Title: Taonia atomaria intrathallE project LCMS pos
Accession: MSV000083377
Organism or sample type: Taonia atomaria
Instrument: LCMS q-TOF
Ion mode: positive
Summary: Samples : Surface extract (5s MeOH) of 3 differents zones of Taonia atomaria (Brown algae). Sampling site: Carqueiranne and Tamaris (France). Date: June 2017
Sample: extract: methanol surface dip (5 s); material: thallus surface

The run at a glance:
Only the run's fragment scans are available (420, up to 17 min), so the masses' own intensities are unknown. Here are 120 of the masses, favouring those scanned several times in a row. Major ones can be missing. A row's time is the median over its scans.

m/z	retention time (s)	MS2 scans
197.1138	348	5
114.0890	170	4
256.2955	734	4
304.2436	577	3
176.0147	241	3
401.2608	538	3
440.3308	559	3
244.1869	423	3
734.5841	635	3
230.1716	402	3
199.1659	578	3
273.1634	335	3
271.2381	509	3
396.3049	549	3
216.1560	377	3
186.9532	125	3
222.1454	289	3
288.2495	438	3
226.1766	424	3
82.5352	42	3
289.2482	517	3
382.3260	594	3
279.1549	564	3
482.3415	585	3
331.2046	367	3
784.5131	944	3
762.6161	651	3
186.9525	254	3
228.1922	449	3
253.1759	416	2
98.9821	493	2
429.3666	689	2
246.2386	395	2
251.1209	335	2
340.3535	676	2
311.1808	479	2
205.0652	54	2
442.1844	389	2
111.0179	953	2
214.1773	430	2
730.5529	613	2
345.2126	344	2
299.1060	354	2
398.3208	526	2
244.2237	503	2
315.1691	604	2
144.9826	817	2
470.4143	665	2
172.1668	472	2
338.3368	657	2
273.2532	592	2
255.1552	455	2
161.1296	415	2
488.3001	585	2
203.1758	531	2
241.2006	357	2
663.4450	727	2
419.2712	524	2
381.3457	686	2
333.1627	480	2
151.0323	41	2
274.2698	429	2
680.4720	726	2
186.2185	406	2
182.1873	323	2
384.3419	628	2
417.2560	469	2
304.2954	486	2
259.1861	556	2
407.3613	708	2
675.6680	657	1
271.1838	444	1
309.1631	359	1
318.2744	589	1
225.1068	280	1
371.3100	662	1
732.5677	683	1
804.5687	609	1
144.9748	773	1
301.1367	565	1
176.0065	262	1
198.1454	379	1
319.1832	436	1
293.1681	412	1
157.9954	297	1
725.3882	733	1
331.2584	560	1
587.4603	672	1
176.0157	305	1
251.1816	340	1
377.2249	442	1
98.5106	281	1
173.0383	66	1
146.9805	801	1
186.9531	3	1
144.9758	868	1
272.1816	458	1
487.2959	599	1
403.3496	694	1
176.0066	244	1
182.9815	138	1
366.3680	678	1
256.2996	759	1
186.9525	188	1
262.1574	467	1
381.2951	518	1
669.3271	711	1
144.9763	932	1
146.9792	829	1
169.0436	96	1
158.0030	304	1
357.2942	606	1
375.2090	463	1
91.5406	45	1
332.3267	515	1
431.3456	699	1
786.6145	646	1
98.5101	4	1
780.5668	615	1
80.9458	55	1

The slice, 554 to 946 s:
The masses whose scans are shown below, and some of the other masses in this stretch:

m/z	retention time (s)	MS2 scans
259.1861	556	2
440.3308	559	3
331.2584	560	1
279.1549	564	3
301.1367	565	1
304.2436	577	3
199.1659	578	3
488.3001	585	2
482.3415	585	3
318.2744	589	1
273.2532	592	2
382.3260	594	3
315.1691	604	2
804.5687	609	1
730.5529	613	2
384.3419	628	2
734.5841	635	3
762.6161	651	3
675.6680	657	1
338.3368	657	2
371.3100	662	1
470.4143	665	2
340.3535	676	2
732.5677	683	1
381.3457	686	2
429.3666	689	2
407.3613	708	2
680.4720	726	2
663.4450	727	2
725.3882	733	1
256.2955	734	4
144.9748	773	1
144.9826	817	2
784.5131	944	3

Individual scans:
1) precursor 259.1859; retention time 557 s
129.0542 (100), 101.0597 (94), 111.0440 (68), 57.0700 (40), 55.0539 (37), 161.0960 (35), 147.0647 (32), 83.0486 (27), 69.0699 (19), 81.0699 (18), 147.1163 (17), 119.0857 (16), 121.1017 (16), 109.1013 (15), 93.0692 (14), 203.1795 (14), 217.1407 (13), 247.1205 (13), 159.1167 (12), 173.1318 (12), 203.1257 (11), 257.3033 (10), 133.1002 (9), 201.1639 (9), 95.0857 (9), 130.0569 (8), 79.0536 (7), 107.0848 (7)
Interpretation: Ion C14H27O4+, likely [M+H]+ of C14H26O4; structure open. Estimated probability 0.97. Class: Fatty Acyls.
Assigned peaks:
m/z 55.0539 C4H7+
m/z 57.0700 C4H9+
m/z 69.0699 C5H9+
m/z 79.0536 C6H7+
m/z 81.0699 C6H9+
m/z 83.0486 C5H7O+
m/z 93.0692 C7H9+
m/z 95.0857 C7H11+
m/z 101.0597 C5H9O2+
m/z 107.0848 C8H11+
m/z 109.1013 C8H13+
m/z 111.0440 C6H7O2+
m/z 119.0857 C9H11+
m/z 121.1017 C9H13+
m/z 129.0542 C6H9O3+
m/z 147.0647 C6H11O4+
m/z 147.1163 C11H15+
m/z 159.1167 C12H15+
m/z 161.0960 C11H13O+
m/z 173.1318 C13H17+
Possible structures for C14H26O4 [M+H]+ (probability):
Diisobutyl adipate, CC(C)COC(=O)CCCCC(=O)OCC(C)C 0.19
dibutyladipate, CCCCOC(=O)CCCCC(=O)OCCCC 0.16
none of these 0.65

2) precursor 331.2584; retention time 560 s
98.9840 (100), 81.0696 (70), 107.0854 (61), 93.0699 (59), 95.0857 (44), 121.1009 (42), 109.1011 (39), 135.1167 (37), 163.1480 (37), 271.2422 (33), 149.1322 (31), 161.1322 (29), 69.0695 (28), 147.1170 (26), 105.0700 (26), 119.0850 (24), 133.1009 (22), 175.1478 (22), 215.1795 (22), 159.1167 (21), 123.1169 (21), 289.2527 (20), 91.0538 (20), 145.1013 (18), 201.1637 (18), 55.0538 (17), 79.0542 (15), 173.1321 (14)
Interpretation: Ion C22H35O2+, likely [M+H]+ of C22H34O2; structure open. Estimated probability 0.82.
Assigned peaks:
m/z 55.0538 C4H7+
m/z 69.0695 C5H9+
m/z 79.0542 C6H7+
m/z 81.0696 C6H9+
m/z 91.0538 C7H7+
m/z 93.0699 C7H9+
m/z 95.0857 C7H11+
m/z 105.0700 C8H9+
m/z 107.0854 C8H11+
m/z 109.1011 C8H13+
m/z 119.0850 C9H11+
m/z 121.1009 C9H13+
m/z 123.1169 C9H15+
m/z 133.1009 C10H13+
m/z 135.1167 C10H15+
m/z 145.1013 C11H13+
m/z 147.1170 C11H15+
m/z 149.1322 C11H17+
m/z 159.1167 C12H15+
m/z 161.1322 C12H17+
m/z 163.1480 C12H19+
m/z 173.1321 C13H17+
m/z 175.1478 C13H19+
m/z 201.1637 C15H21+
m/z 215.1795 C16H23+
m/z 271.2422 C20H31+
m/z 289.2527 C20H33O+

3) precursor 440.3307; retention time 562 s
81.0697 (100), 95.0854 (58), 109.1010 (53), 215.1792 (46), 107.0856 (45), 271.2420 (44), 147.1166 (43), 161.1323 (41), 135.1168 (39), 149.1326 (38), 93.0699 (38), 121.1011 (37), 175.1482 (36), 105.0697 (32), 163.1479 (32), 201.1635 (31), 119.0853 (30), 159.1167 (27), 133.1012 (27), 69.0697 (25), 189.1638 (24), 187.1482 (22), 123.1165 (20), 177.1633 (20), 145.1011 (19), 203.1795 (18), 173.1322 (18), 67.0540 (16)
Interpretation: Tentative composition C25H46NO5+. This ion alone may not settle the call. Estimated probability 0.58.
Assigned peaks:
m/z 67.0540 C5H7+
m/z 69.0697 C5H9+
m/z 81.0697 C6H9+
m/z 93.0699 C7H9+
m/z 95.0854 C7H11+
m/z 105.0697 C8H9+
m/z 107.0856 C8H11+
m/z 109.1010 C8H13+
m/z 119.0853 C9H11+
m/z 121.1011 C9H13+
m/z 123.1165 C9H15+
m/z 133.1012 C10H13+
m/z 135.1168 C10H15+
m/z 145.1011 C11H13+
m/z 147.1166 C11H15+
m/z 149.1326 C11H17+
m/z 159.1167 C12H15+
m/z 161.1323 C12H17+
m/z 163.1479 C12H19+
m/z 173.1322 C13H17+
m/z 175.1482 C13H19+
m/z 177.1633 C13H21+
m/z 187.1482 C14H19+
m/z 189.1638 C14H21+
m/z 201.1635 C15H21+
m/z 203.1795 C15H23+
m/z 215.1792 C16H23+

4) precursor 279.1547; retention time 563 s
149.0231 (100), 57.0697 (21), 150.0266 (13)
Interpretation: Tentatively Dibutyl phthalate, CCCCOC(=O)c1ccccc1C(=O)OCCCC or a related isomer (C16H22O4, [M+H]+). Estimated probability 0.55. Class: Benzene and substituted derivatives.
Assigned peaks:
m/z 57.0697 C4H9+
m/z 149.0231 C8H5O3+

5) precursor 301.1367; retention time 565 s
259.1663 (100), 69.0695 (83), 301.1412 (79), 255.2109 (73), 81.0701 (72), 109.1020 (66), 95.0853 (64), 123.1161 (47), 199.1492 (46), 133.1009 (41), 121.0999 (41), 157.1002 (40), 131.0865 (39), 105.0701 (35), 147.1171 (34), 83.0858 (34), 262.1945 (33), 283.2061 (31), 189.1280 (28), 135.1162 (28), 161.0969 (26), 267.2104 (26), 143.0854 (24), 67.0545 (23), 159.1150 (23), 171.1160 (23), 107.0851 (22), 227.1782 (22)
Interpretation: Elutes with scan 4, and together they fit one molecule, C16H22O4, as [M+H]+ there and [M+Na]+ here. The ion is then C16H22NaO4+.
Assigned peaks:
m/z 67.0545 C5H7+
m/z 69.0695 C5H9+
m/z 81.0701 C6H9+
m/z 83.0858 C6H11+
m/z 95.0853 C7H11+
m/z 105.0701 C8H9+
m/z 107.0851 C8H11+
m/z 109.1020 C8H13+
m/z 123.1161 C9H15+
m/z 131.0865 C10H11+
m/z 133.1009 C10H13+
m/z 135.1162 C10H15+
m/z 143.0854 C11H11+
m/z 147.1171 C11H15+
m/z 161.0969 C11H13O+
m/z 171.1160 C13H15+
m/z 189.1280 C13H17O+
m/z 301.1412 C16H22NaO4+ (precursor)

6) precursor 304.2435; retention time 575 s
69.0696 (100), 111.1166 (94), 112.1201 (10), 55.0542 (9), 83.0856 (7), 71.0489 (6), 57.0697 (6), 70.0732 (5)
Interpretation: [M+NH4]+ of C16H30O4, probably 2,2,4-Trimethyl-1,3-pentadienol diisobutyrate, CC(C)C(=O)OCC(C)(C)C(OC(=O)C(C)C)C(C)C. Estimated probability 0.76. Class: Carboxylic acids and derivatives. A better scan would help confirm this.
Assigned peaks:
m/z 55.0542 C4H7+
m/z 57.0697 C4H9+
m/z 69.0696 C5H9+
m/z 71.0489 C4H7O+
m/z 83.0856 C6H11+
m/z 111.1166 C8H15+
Possible structures for C16H30O4 [M+NH4]+ (probability):
2,2,4-Trimethyl-1,3-pentadienol diisobutyrate, CC(C)C(=O)OCC(C)(C)C(OC(=O)C(C)C)C(C)C 0.76
none of these 0.24

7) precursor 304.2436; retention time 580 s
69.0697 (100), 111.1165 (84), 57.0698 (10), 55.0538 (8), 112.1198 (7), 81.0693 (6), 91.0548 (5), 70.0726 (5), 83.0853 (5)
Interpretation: Ion C16H34NO4+, likely [M+NH4]+ of C16H30O4; structure open. Estimated probability 0.98.
Assigned peaks:
m/z 55.0538 C4H7+
m/z 57.0698 C4H9+
m/z 69.0697 C5H9+
m/z 81.0693 C6H9+
m/z 83.0853 C6H11+
m/z 91.0548 C7H7+
m/z 111.1165 C8H15+

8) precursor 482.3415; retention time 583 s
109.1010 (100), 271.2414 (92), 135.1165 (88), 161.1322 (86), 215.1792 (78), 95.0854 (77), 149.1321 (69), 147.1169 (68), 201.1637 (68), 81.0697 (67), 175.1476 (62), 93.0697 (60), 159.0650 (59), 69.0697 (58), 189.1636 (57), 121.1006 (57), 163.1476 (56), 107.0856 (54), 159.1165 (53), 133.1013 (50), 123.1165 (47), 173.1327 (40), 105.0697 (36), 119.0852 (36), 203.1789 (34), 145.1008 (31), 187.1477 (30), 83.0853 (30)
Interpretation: Ion C27H48NO6+, likely [M+NH4]+ of C27H44O6; structure open. Estimated probability 0.95.
Assigned peaks:
m/z 69.0697 C5H9+
m/z 81.0697 C6H9+
m/z 83.0853 C6H11+
m/z 93.0697 C7H9+
m/z 95.0854 C7H11+
m/z 105.0697 C8H9+
m/z 107.0856 C8H11+
m/z 109.1010 C8H13+
m/z 119.0852 C9H11+
m/z 121.1006 C9H13+
m/z 123.1165 C9H15+
m/z 133.1013 C10H13+
m/z 135.1165 C10H15+
m/z 145.1008 C11H13+
m/z 147.1169 C11H15+
m/z 149.1321 C11H17+
m/z 159.0650 C7H11O4+
m/z 159.1165 C12H15+
m/z 161.1322 C12H17+
m/z 163.1476 C12H19+
m/z 173.1327 C13H17+
m/z 175.1476 C13H19+
m/z 187.1477 C14H19+
m/z 189.1636 C14H21+
m/z 201.1637 C15H21+
m/z 203.1789 C15H23+
m/z 215.1792 C16H23+
m/z 271.2414 C20H31+

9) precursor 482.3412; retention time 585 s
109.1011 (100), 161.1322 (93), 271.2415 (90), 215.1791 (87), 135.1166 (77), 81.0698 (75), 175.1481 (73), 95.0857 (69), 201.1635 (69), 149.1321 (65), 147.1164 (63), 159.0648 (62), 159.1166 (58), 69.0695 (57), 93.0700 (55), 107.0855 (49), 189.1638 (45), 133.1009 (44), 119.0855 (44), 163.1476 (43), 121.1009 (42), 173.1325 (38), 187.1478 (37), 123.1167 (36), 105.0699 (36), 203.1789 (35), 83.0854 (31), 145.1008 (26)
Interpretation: Ion C27H48NO6+, likely [M+NH4]+ of C27H44O6; structure open. Estimated probability 0.95. Class: Prenol lipids.
Assigned peaks:
m/z 69.0695 C5H9+
m/z 81.0698 C6H9+
m/z 83.0854 C6H11+
m/z 93.0700 C7H9+
m/z 95.0857 C7H11+
m/z 105.0699 C8H9+
m/z 107.0855 C8H11+
m/z 109.1011 C8H13+
m/z 119.0855 C9H11+
m/z 121.1009 C9H13+
m/z 123.1167 C9H15+
m/z 133.1009 C10H13+
m/z 135.1166 C10H15+
m/z 145.1008 C11H13+
m/z 147.1164 C11H15+
m/z 149.1321 C11H17+
m/z 159.0648 C7H11O4+
m/z 159.1166 C12H15+
m/z 161.1322 C12H17+
m/z 163.1476 C12H19+
m/z 173.1325 C13H17+
m/z 175.1481 C13H19+
m/z 187.1478 C14H19+
m/z 189.1638 C14H21+
m/z 201.1635 C15H21+
m/z 203.1789 C15H23+
m/z 215.1791 C16H23+
m/z 271.2415 C20H31+

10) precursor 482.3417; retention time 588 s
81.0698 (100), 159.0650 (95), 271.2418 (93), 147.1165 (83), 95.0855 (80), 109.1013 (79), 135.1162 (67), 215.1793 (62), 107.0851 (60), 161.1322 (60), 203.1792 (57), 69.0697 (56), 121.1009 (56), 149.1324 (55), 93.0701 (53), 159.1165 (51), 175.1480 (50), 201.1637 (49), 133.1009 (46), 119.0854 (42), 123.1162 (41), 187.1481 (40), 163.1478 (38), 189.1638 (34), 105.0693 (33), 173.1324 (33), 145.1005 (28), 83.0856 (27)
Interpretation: Ion C27H48NO6+, likely [M+NH4]+ of C27H44O6; structure open. Estimated probability 0.95. Class: Prenol lipids.
Assigned peaks:
m/z 69.0697 C5H9+
m/z 81.0698 C6H9+
m/z 83.0856 C6H11+
m/z 93.0701 C7H9+
m/z 95.0855 C7H11+
m/z 105.0693 C8H9+
m/z 107.0851 C8H11+
m/z 109.1013 C8H13+
m/z 119.0854 C9H11+
m/z 121.1009 C9H13+
m/z 123.1162 C9H15+
m/z 133.1009 C10H13+
m/z 135.1162 C10H15+
m/z 145.1005 C11H13+
m/z 147.1165 C11H15+
m/z 149.1324 C11H17+
m/z 159.0650 C7H11O4+
m/z 159.1165 C12H15+
m/z 161.1322 C12H17+
m/z 163.1478 C12H19+
m/z 173.1324 C13H17+
m/z 175.1480 C13H19+
m/z 187.1481 C14H19+
m/z 189.1638 C14H21+
m/z 201.1637 C15H21+
m/z 203.1792 C15H23+
m/z 215.1793 C16H23+
m/z 271.2418 C20H31+

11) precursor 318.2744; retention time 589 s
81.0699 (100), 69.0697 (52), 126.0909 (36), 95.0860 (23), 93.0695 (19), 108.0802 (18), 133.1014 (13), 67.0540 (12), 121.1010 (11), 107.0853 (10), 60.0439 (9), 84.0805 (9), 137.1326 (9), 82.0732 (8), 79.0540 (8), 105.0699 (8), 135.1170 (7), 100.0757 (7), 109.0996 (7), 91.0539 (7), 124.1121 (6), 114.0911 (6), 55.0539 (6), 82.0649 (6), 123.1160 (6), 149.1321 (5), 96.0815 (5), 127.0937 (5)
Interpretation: Ion formula C21H36NO+; adduct and structure open. Estimated probability 0.97.
Assigned peaks:
m/z 55.0539 C4H7+
m/z 60.0439 C2H6NO+
m/z 67.0540 C5H7+
m/z 69.0697 C5H9+
m/z 79.0540 C6H7+
m/z 81.0699 C6H9+
m/z 82.0649 C5H8N+
m/z 84.0805 C5H10N+
m/z 91.0539 C7H7+
m/z 93.0695 C7H9+
m/z 95.0860 C7H11+
m/z 96.0815 C6H10N+
m/z 100.0757 C5H10NO+
m/z 105.0699 C8H9+
m/z 107.0853 C8H11+
m/z 108.0802 C7H10N+
m/z 114.0911 C6H12NO+
m/z 121.1010 C9H13+
m/z 123.1160 C9H15+
m/z 124.1121 C8H14N+
m/z 126.0909 C7H12NO+
m/z 133.1014 C10H13+
m/z 135.1170 C10H15+
m/z 137.1326 C10H17+
m/z 149.1321 C11H17+

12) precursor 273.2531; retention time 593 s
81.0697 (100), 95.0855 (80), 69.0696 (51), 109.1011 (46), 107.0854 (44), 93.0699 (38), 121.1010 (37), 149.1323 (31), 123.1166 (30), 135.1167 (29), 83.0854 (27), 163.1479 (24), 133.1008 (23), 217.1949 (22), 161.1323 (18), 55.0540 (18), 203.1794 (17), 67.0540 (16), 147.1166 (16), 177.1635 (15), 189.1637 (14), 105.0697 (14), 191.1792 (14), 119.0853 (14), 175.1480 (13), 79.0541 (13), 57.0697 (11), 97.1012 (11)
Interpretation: Ion formula C20H33+; adduct and structure open. Estimated probability 1.00.
Assigned peaks:
m/z 55.0540 C4H7+
m/z 57.0697 C4H9+
m/z 67.0540 C5H7+
m/z 69.0696 C5H9+
m/z 79.0541 C6H7+
m/z 81.0697 C6H9+
m/z 83.0854 C6H11+
m/z 93.0699 C7H9+
m/z 95.0855 C7H11+
m/z 97.1012 C7H13+
m/z 105.0697 C8H9+
m/z 107.0854 C8H11+
m/z 109.1011 C8H13+
m/z 119.0853 C9H11+
m/z 121.1010 C9H13+
m/z 123.1166 C9H15+
m/z 133.1008 C10H13+
m/z 135.1167 C10H15+
m/z 147.1166 C11H15+
m/z 149.1323 C11H17+
m/z 161.1323 C12H17+
m/z 163.1479 C12H19+
m/z 175.1480 C13H19+
m/z 177.1635 C13H21+
m/z 189.1637 C14H21+
m/z 191.1792 C14H23+
m/z 203.1794 C15H23+
m/z 217.1949 C16H25+

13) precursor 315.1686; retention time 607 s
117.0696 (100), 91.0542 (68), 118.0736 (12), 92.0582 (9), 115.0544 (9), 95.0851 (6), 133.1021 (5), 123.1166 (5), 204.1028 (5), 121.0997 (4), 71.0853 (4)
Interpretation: Tentative composition C23H23O+. A better scan would help confirm this. Estimated probability 0.58.
Assigned peaks:
m/z 71.0853 C5H11+
m/z 91.0542 C7H7+
m/z 95.0851 C7H11+
m/z 115.0544 C9H7+
m/z 117.0696 C9H9+
m/z 123.1166 C9H15+
m/z 133.1021 C10H13+
Possible structures for C23H22O [M+H]+ (probability):
1,3,5-triphenylpentan-1-one, O=C(CC(CCc1ccccc1)c1ccccc1)c1ccccc1 0.18
none of these 0.82

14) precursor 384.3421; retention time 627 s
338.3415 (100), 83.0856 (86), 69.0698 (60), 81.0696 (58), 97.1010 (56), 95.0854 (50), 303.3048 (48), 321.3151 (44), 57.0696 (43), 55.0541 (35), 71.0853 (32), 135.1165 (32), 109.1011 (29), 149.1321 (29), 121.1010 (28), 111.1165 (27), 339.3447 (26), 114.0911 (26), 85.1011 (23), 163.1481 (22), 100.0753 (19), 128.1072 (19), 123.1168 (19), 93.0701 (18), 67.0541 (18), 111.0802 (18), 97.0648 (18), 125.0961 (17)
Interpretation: Ion C23H46NO3+, likely [M+H]+ of C23H45NO3; structure open. Estimated probability 0.98.
Assigned peaks:
m/z 55.0541 C4H7+
m/z 57.0696 C4H9+
m/z 67.0541 C5H7+
m/z 69.0698 C5H9+
m/z 71.0853 C5H11+
m/z 81.0696 C6H9+
m/z 83.0856 C6H11+
m/z 85.1011 C6H13+
m/z 93.0701 C7H9+
m/z 95.0854 C7H11+
m/z 97.0648 C6H9O+
m/z 97.1010 C7H13+
m/z 100.0753 C5H10NO+
m/z 109.1011 C8H13+
m/z 111.0802 C7H11O+
m/z 111.1165 C8H15+
m/z 114.0911 C6H12NO+
m/z 121.1010 C9H13+
m/z 123.1168 C9H15+
m/z 125.0961 C8H13O+
m/z 128.1072 C7H14NO+
m/z 135.1165 C10H15+
m/z 149.1321 C11H17+
m/z 163.1481 C12H19+
m/z 303.3048 C22H39+
m/z 321.3151 C22H41O+
m/z 338.3415 C22H44NO+

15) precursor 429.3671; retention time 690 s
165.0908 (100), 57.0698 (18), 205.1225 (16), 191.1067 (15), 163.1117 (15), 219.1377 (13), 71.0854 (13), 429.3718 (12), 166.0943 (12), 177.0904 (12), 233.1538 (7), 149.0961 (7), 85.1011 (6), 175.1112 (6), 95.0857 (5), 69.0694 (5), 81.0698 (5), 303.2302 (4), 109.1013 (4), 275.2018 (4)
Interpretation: Ion formula C29H49O2+; adduct and structure open. Estimated probability 0.99. Class: Prenol lipids.
Assigned peaks:
m/z 57.0698 C4H9+
m/z 69.0694 C5H9+
m/z 71.0854 C5H11+
m/z 81.0698 C6H9+
m/z 85.1011 C6H13+
m/z 95.0857 C7H11+
m/z 109.1013 C8H13+
m/z 149.0961 C10H13O+
m/z 163.1117 C11H15O+
m/z 165.0908 C10H13O2+
m/z 175.1112 C12H15O+
m/z 177.0904 C11H13O2+
m/z 191.1067 C12H15O2+
m/z 205.1225 C13H17O2+
m/z 219.1377 C14H19O2+
m/z 233.1538 C15H21O2+
m/z 429.3718 C29H49O2+ (precursor)
Possible structures (probability):
Cc1c(C)c2c(c(C)c1O)C=CC(C)(CCCC(C)CCCC(C)CCCC(C)C)O2 as [M+H]+ 0.12
Tocopherylquinone, CC1=C(C)C(=O)C(CCC(C)(O)CCCC(C)CCCC(C)CCCC(C)C)=C(C)C1=O as [M+H-H2O]+ 0.09
Cc1c(C)c2c(c(C)c1O)CCC(C)(CCCC(C)CCCC(C)CCCC(C)(C)O)O2 as [M+H-H2O]+ 0.04
13-hydroxy-alpha-tocopherol, Cc1c(C)c2c(c(C)c1O)CCC(C)(CCCC(C)CCCC(C)CCCC(C)CO)O2 as [M+H-H2O]+ 0.03
none of these 0.72

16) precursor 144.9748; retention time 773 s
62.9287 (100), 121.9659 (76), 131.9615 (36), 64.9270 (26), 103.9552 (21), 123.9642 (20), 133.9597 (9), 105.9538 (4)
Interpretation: Likely inorganic or metal-containing ion. Estimated probability 0.80.

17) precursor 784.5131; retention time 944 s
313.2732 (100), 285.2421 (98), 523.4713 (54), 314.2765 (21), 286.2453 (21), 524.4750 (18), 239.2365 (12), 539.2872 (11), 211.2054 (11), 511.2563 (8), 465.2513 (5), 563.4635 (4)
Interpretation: Ion C39H78NO12S+, likely [M+NH4]+ of C39H74O12S; structure open. Estimated probability 0.90. Class: Glycerolipids. A better scan would help confirm this.
Assigned peaks:
m/z 211.2054 C14H27O+
m/z 239.2365 C16H31O+
m/z 285.2421 C17H33O3+
m/z 313.2732 C19H37O3+
m/z 465.2513 C22H41O8S+
m/z 511.2563 C23H43O10S+
m/z 523.4713 C33H63O4+
m/z 539.2872 C25H47O10S+

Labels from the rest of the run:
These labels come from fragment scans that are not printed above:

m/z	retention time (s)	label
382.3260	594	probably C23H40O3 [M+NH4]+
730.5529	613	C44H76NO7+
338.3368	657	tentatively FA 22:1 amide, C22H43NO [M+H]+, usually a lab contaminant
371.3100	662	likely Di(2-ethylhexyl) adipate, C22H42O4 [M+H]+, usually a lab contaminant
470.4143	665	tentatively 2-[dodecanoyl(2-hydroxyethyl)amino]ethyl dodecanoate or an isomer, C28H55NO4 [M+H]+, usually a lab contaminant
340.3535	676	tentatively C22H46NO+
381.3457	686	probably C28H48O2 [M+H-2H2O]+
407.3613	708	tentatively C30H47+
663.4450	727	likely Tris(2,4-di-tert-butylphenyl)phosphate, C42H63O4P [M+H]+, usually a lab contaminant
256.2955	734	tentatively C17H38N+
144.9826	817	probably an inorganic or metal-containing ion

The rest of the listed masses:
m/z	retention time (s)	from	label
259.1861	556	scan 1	probably C14H26O4 [M+H]+
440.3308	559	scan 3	tentatively C25H46NO5+
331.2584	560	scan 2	probably C22H34O2 [M+H]+
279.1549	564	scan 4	tentatively Dibutyl phthalate or an isomer, C16H22O4 [M+H]+, usually a lab contaminant
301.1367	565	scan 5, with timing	probably [M+Na]+ of the molecule that gives 279.1549 (tentatively Dibutyl phthalate or an isomer), usually a lab contaminant
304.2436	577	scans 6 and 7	likely 2,2,4-Trimethyl-1,3-pentadienol diisobutyrate, C16H30O4 [M+NH4]+, usually a lab contaminant
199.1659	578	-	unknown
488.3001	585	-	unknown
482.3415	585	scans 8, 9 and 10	probably C27H44O6 [M+NH4]+
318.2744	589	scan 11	C21H36NO+
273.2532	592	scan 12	C20H33+
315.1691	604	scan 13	tentatively C23H23O+
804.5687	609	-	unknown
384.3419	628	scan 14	probably C23H45NO3 [M+H]+
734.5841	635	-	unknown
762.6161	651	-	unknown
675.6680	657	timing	probably [2M+H]+ of the molecule that gives 338.3368 (tentatively FA 22:1 amide), usually a lab contaminant
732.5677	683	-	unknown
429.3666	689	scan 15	C29H49O2+
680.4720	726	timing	probably [M+NH4]+ of the molecule that gives 663.4450 (likely Tris(2,4-di-tert-butylphenyl)phosphate), usually a lab contaminant
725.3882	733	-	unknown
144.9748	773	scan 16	probably an inorganic or metal-containing ion
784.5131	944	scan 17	probably C39H74O12S [M+NH4]+

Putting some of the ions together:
- At 564 s, 2 masses probably come from one molecule, tentatively Dibutyl phthalate or an isomer (C16H22O4), usually a lab contaminant: 279.1549 [M+H]+ and 301.1367 [M+Na]+.
- At 657 s, 2 masses probably come from one molecule, tentatively FA 22:1 amide (C22H43NO), usually a lab contaminant: 338.3368 [M+H]+ and 675.6680 [2M+H]+.
- At 727 s, 2 masses probably come from one molecule, likely Tris(2,4-di-tert-butylphenyl)phosphate (C42H63O4P), usually a lab contaminant: 663.4450 [M+H]+ and 680.4720 [M+NH4]+.